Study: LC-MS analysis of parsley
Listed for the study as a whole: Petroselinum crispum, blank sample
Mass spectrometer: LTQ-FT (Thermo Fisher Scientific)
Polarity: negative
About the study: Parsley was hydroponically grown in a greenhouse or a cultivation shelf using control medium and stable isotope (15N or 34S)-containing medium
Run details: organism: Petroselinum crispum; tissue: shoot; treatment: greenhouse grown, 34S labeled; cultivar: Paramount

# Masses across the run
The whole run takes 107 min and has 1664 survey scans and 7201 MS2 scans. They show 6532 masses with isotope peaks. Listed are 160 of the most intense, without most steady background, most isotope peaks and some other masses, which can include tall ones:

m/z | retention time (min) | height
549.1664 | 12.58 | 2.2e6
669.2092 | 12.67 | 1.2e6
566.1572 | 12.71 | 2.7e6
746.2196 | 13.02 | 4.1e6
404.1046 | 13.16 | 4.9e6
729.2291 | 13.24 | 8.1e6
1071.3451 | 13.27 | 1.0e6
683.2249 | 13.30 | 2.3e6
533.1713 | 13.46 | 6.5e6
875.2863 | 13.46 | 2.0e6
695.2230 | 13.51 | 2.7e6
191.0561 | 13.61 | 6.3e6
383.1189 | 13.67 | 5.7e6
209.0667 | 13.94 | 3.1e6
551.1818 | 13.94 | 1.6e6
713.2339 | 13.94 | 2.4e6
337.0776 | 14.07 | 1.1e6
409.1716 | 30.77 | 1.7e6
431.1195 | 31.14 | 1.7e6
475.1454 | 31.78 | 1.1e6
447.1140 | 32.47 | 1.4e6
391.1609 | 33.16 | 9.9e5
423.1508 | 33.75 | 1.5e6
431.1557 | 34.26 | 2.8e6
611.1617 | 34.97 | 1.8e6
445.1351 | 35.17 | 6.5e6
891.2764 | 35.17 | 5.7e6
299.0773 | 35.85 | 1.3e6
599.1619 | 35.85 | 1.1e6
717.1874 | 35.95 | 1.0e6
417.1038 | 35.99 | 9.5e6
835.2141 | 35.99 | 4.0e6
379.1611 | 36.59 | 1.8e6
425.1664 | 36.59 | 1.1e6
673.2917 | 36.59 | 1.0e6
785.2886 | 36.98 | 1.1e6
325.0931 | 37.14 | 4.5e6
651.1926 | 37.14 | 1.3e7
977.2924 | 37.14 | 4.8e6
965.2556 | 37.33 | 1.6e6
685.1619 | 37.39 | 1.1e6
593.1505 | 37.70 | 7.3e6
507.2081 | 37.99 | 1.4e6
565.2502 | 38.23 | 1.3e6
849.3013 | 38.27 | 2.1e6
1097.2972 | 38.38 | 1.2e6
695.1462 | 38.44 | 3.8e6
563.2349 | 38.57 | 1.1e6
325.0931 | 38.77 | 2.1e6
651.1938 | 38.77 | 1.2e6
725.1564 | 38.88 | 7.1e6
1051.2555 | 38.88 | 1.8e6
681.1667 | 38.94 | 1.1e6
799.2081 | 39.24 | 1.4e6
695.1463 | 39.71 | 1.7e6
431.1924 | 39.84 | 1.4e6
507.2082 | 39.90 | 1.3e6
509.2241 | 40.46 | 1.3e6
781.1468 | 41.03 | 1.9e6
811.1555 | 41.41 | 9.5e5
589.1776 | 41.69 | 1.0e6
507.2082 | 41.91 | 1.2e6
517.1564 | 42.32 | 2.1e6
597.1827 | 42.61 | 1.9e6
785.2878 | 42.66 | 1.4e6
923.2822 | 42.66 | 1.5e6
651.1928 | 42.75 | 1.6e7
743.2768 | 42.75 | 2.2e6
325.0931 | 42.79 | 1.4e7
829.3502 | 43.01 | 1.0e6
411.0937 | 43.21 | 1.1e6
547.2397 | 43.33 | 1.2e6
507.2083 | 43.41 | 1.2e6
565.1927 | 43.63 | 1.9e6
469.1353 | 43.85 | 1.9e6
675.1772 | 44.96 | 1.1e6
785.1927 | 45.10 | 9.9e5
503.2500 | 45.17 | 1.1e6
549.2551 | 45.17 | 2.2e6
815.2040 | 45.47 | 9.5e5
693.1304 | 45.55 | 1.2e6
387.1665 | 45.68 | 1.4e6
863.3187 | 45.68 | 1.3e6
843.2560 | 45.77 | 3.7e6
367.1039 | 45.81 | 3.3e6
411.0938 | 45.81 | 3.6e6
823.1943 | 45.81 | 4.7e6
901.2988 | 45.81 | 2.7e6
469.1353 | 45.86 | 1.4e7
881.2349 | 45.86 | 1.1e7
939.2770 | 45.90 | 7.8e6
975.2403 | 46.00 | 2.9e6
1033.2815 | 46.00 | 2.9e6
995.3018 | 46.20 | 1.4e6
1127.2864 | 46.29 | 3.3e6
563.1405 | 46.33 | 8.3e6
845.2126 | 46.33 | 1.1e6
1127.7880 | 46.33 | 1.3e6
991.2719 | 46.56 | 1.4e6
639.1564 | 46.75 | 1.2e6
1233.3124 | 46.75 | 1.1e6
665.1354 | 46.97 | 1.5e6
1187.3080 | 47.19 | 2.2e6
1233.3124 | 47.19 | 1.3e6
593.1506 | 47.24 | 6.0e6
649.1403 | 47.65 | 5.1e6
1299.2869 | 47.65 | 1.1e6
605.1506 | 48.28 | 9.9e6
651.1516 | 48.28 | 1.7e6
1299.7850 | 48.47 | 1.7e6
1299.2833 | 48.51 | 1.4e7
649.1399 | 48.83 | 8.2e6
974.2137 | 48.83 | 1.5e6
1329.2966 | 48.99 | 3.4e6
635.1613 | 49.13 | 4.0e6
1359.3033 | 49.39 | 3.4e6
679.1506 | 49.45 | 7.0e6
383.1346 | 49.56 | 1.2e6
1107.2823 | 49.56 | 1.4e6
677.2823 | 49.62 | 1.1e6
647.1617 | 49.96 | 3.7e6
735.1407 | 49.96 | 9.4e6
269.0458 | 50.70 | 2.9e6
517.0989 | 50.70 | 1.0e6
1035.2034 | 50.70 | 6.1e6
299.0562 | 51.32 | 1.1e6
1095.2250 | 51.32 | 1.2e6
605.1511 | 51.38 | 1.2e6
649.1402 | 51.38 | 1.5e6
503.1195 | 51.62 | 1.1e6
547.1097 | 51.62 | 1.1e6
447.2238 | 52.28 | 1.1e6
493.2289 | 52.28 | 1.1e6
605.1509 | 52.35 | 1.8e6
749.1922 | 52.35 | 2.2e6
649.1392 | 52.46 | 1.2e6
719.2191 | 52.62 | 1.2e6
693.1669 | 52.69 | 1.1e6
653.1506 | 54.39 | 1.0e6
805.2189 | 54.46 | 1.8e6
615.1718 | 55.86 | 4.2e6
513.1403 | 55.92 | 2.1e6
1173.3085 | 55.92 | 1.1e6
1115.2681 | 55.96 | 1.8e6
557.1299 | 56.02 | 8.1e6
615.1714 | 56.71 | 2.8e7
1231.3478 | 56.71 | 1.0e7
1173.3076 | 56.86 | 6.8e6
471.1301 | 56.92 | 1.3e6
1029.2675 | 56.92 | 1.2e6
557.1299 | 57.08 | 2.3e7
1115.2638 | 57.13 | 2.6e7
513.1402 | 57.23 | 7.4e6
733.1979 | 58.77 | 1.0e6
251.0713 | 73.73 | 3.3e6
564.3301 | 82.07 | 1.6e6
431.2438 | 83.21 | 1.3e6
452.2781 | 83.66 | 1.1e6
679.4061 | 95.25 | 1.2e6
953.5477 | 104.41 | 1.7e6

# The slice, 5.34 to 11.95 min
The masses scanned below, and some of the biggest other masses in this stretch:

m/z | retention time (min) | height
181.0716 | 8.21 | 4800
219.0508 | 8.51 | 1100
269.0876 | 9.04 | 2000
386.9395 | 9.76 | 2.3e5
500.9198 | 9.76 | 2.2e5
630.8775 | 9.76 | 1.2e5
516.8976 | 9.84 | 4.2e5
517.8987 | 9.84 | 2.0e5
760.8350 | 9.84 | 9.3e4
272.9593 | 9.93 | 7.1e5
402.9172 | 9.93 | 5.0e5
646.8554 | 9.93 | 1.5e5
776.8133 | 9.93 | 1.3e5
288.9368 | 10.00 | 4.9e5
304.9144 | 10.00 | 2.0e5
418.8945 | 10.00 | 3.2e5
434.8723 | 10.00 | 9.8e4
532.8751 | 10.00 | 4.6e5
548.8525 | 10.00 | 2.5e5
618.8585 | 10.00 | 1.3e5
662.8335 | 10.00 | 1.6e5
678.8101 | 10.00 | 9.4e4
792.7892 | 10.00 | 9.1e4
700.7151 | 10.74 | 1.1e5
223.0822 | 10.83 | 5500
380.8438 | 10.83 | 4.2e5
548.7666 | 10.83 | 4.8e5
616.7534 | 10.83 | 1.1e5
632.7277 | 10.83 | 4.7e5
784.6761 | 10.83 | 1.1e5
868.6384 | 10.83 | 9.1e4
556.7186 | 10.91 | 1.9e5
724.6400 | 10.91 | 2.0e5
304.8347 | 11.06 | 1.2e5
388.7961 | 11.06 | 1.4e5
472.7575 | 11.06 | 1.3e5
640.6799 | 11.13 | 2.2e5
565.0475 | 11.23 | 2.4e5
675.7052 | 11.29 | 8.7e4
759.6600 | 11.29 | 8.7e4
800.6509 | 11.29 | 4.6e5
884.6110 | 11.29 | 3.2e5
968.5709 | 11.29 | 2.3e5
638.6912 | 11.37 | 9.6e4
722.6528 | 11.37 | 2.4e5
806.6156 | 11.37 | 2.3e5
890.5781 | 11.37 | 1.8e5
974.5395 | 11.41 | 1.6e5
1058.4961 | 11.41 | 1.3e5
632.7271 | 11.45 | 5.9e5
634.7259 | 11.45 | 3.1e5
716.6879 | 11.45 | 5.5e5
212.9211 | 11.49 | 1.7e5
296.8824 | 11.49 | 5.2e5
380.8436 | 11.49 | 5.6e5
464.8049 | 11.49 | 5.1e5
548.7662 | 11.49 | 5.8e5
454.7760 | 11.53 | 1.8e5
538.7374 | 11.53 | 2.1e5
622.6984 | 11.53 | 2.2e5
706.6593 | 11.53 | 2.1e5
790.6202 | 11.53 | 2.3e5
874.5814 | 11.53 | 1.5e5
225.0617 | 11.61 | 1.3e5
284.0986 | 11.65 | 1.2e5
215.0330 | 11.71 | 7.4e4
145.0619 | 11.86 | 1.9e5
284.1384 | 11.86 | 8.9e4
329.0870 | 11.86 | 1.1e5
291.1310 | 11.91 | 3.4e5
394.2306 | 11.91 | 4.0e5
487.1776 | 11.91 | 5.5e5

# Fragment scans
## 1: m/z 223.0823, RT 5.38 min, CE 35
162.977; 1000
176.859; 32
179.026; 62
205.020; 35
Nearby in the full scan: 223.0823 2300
Tentative composition C8H15O7-. Another ion of the same compound would help confirm this. Much of the strong signal is not assigned to this ion.

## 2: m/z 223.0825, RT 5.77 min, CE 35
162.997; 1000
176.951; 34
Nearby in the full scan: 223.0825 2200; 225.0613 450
Tentative composition C8H15O7-. This scan alone may not settle the call. Much of the strong signal is not assigned to this ion.

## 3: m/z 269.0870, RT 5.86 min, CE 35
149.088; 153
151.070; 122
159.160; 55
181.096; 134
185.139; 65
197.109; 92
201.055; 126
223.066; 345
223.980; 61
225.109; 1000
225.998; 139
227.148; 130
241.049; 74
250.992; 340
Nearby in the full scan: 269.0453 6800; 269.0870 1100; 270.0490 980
Tentative composition C9H17O9-. Another ion of the same compound would help confirm this. Much of the strong signal is not assigned to this ion. The spectrum may be mixed.

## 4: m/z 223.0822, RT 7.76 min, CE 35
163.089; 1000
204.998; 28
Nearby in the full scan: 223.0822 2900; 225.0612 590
Tentative composition C8H15O7-. Another ion of the same compound would help confirm this. Much of the strong signal is not assigned to this ion.

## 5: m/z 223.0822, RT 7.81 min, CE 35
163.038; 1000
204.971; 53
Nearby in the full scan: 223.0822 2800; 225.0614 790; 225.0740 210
Tentative composition C8H15O7-. This scan alone may not settle the call. Much of the strong signal is not assigned to this ion.

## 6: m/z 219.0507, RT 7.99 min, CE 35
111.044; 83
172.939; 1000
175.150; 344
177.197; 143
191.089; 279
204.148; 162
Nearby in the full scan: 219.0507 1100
Tentative composition C8H11O7-. Much of the strong signal is not assigned to this ion.

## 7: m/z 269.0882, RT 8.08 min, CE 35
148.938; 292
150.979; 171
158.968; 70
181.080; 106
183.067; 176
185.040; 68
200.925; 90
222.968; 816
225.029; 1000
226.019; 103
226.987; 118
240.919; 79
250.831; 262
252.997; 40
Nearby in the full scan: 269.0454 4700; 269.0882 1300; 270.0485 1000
Tentative composition C9H17O9-. Another ion of the same compound would help confirm this. Much of the strong signal is not assigned to this ion. The spectrum may be mixed.

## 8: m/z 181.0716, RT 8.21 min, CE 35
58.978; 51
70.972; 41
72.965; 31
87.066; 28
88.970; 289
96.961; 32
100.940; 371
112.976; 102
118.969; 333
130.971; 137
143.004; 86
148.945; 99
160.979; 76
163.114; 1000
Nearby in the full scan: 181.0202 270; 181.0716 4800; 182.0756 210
Tentative composition C6H13O6-. Much of the strong signal is not assigned to this ion.

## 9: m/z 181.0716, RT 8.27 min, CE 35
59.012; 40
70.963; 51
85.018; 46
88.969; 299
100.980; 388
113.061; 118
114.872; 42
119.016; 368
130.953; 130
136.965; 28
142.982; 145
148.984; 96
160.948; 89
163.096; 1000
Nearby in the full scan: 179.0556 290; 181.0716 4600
Tentative composition C6H13O6-. Much of the strong signal is not assigned to this ion.

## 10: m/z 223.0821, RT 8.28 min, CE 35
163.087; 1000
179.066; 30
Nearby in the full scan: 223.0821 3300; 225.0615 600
Tentative composition C8H15O7-. Another ion of the same compound would help confirm this. Much of the strong signal is not assigned to this ion.

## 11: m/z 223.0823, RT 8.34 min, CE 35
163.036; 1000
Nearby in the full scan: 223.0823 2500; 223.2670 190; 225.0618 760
Tentative composition C8H15O7-. Another ion of the same compound would help confirm this. Much of the strong signal is not assigned to this ion.

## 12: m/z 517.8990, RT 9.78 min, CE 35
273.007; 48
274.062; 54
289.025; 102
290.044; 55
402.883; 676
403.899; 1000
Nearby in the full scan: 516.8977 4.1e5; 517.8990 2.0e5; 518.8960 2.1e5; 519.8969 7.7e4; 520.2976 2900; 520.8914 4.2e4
Reads as inorganic or metal-containing ion. Confidence 0.65.

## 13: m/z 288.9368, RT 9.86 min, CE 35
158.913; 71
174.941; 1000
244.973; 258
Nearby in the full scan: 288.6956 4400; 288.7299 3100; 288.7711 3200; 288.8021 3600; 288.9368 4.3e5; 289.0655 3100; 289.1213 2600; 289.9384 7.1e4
Reads as inorganic or metal-containing ion. Confidence 0.65.

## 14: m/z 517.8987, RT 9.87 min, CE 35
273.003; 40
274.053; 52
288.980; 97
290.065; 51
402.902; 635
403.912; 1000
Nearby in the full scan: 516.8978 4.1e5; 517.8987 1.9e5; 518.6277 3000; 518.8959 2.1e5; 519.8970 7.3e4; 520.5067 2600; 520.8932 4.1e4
Reads as inorganic or metal-containing ion. Confidence 0.65.

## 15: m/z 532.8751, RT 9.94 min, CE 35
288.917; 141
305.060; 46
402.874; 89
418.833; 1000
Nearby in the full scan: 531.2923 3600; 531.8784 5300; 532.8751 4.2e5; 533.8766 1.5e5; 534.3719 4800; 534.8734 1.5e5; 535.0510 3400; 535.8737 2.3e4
Reads as inorganic or metal-containing ion. This scan alone may not settle the call. Confidence 0.78.

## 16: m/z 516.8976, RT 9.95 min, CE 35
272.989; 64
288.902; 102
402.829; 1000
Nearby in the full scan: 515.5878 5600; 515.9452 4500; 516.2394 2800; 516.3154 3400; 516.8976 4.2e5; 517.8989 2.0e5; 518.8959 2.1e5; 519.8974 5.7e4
Reads as inorganic or metal-containing ion. This scan alone may not settle the call. Confidence 0.78.

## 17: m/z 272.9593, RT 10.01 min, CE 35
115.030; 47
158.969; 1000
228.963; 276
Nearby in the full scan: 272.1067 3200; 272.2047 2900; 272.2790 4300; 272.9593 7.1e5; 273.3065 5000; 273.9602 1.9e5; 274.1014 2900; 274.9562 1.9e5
Reads as inorganic or metal-containing ion. Confidence 0.65.

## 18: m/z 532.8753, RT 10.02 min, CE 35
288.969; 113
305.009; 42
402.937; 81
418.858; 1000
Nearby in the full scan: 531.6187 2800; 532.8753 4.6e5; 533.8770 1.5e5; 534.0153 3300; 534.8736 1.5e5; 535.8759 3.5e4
Reads as inorganic or metal-containing ion. This scan alone may not settle the call. Confidence 0.78.

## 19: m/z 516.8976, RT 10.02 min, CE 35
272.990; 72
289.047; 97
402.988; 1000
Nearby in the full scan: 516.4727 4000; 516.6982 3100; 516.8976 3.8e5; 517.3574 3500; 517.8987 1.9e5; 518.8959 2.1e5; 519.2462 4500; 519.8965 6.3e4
Reads as inorganic or metal-containing ion. This scan alone may not settle the call. Confidence 0.78.

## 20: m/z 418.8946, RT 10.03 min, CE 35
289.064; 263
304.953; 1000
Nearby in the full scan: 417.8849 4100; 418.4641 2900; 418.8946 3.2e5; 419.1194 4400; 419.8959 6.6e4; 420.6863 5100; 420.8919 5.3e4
Reads as inorganic or metal-containing ion. This scan alone may not settle the call. Confidence 0.78.

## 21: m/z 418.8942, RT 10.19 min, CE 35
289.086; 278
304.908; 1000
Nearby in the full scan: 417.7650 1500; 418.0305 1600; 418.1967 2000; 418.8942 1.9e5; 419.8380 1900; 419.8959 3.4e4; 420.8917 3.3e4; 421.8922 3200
Reads as inorganic or metal-containing ion. This scan alone may not settle the call. Confidence 0.78.

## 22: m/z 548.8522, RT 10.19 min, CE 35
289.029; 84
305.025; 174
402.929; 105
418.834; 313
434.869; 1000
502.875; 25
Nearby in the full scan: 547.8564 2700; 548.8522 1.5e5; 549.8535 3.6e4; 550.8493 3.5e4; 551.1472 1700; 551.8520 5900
Reads as inorganic or metal-containing ion. Confidence 0.80.

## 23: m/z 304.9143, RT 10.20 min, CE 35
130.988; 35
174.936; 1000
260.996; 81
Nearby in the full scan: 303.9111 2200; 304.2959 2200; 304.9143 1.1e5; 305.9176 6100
Reads as inorganic or metal-containing ion. Confidence 0.65.

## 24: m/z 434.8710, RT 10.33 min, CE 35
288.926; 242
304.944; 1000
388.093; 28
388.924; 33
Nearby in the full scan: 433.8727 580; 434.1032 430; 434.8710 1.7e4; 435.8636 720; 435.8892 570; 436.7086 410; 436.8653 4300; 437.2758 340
Reads as inorganic or metal-containing ion. Confidence 0.65.

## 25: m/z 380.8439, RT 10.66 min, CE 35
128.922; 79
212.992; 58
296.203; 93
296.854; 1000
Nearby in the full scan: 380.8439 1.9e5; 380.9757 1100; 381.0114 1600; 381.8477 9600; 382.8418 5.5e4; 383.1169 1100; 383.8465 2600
Reads as inorganic or metal-containing ion. Confidence 0.65.

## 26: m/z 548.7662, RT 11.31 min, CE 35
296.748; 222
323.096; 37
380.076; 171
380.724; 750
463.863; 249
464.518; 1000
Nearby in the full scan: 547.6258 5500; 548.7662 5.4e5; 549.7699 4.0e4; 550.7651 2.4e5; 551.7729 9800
Reads as inorganic or metal-containing ion. Confidence 0.65.

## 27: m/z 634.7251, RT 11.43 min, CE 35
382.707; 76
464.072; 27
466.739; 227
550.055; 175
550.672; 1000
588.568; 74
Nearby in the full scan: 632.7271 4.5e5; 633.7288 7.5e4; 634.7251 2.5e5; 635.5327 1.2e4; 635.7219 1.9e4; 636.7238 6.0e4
Reads as inorganic or metal-containing ion. Confidence 0.65.

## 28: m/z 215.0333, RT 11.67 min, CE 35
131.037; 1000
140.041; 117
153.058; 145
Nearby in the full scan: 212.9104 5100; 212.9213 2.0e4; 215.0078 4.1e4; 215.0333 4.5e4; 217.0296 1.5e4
Tentative composition C5H12O7P-. This scan alone may not settle the call. Much of the strong signal is not assigned to this ion.

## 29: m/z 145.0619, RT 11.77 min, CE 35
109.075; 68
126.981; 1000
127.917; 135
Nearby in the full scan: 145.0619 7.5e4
Tentative composition C5H9N2O3-. Much of the strong signal is not assigned to this ion.

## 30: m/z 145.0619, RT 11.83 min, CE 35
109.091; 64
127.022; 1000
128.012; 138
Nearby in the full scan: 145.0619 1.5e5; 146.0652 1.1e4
Tentative composition C5H9N2O3-. Much of the strong signal is not assigned to this ion.

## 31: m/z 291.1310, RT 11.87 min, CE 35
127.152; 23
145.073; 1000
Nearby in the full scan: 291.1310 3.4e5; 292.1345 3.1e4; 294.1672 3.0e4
The ion is C10H19N4O6-. This scan alone may not settle the call. Confidence 0.98.
Peak assignments:
  145.073 C4H9N4O2-

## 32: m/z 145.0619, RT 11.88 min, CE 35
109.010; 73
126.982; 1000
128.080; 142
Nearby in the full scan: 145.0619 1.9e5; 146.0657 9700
Tentative composition C5H9N2O3-. Much of the strong signal is not assigned to this ion.

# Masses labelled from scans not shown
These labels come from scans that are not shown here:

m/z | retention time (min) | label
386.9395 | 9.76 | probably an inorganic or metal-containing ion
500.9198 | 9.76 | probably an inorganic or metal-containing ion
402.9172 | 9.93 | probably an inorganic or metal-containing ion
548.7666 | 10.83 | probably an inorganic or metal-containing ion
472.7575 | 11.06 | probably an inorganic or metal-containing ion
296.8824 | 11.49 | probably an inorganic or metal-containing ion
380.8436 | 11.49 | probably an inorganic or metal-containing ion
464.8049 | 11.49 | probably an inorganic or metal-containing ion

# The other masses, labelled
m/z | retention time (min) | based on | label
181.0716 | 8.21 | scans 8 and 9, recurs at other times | tentatively C6H13O6- (the spectrum may be mixed) (perhaps background, or a peak's tail)
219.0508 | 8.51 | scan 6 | tentatively C8H11O7- (the spectrum may be mixed)
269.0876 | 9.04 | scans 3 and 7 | tentatively C9H17O9- (the spectrum may be mixed)
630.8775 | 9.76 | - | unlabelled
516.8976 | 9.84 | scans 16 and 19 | probably an inorganic or metal-containing ion
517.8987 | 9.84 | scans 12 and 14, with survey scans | probably an isotope peak of 516.8976
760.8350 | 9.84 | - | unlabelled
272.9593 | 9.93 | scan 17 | probably an inorganic or metal-containing ion
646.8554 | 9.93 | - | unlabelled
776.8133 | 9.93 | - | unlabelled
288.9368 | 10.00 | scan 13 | probably an inorganic or metal-containing ion
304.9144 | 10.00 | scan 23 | probably an inorganic or metal-containing ion
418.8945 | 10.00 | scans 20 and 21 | probably an inorganic or metal-containing ion
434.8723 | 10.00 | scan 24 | probably an inorganic or metal-containing ion
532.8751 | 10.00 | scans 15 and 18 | probably an inorganic or metal-containing ion
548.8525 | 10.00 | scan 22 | probably an inorganic or metal-containing ion
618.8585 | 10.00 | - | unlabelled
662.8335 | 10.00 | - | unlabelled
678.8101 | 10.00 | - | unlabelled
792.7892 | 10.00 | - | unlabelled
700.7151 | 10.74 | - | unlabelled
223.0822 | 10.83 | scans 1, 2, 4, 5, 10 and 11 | tentatively C8H15O7- (the spectrum may be mixed)
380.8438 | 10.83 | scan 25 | probably an inorganic or metal-containing ion
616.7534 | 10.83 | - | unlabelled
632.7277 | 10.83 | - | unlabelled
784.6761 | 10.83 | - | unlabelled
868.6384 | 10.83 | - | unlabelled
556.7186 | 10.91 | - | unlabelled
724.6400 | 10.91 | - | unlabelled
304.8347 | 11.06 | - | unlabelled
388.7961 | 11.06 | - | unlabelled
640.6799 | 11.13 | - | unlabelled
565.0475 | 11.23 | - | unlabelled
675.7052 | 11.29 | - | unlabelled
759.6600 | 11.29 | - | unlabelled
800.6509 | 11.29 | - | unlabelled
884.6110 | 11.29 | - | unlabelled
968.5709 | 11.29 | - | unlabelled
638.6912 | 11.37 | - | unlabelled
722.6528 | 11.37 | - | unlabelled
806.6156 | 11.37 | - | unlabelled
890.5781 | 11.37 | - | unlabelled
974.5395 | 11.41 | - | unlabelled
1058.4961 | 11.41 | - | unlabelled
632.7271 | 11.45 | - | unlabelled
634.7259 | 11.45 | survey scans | probably an isotope peak of 632.7271
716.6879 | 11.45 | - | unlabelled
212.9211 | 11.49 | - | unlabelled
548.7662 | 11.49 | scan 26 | probably an inorganic or metal-containing ion
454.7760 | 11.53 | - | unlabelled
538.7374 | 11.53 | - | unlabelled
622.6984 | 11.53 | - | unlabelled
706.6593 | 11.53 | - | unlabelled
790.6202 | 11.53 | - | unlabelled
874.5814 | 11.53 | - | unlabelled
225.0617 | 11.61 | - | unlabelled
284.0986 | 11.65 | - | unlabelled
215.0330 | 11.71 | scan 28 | tentatively C5H12O7P- (the spectrum may be mixed)
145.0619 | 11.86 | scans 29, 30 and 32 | tentatively C5H9N2O3- (the spectrum may be mixed)
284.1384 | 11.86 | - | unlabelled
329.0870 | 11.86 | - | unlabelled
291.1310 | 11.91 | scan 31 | probably C10H19N4O6-
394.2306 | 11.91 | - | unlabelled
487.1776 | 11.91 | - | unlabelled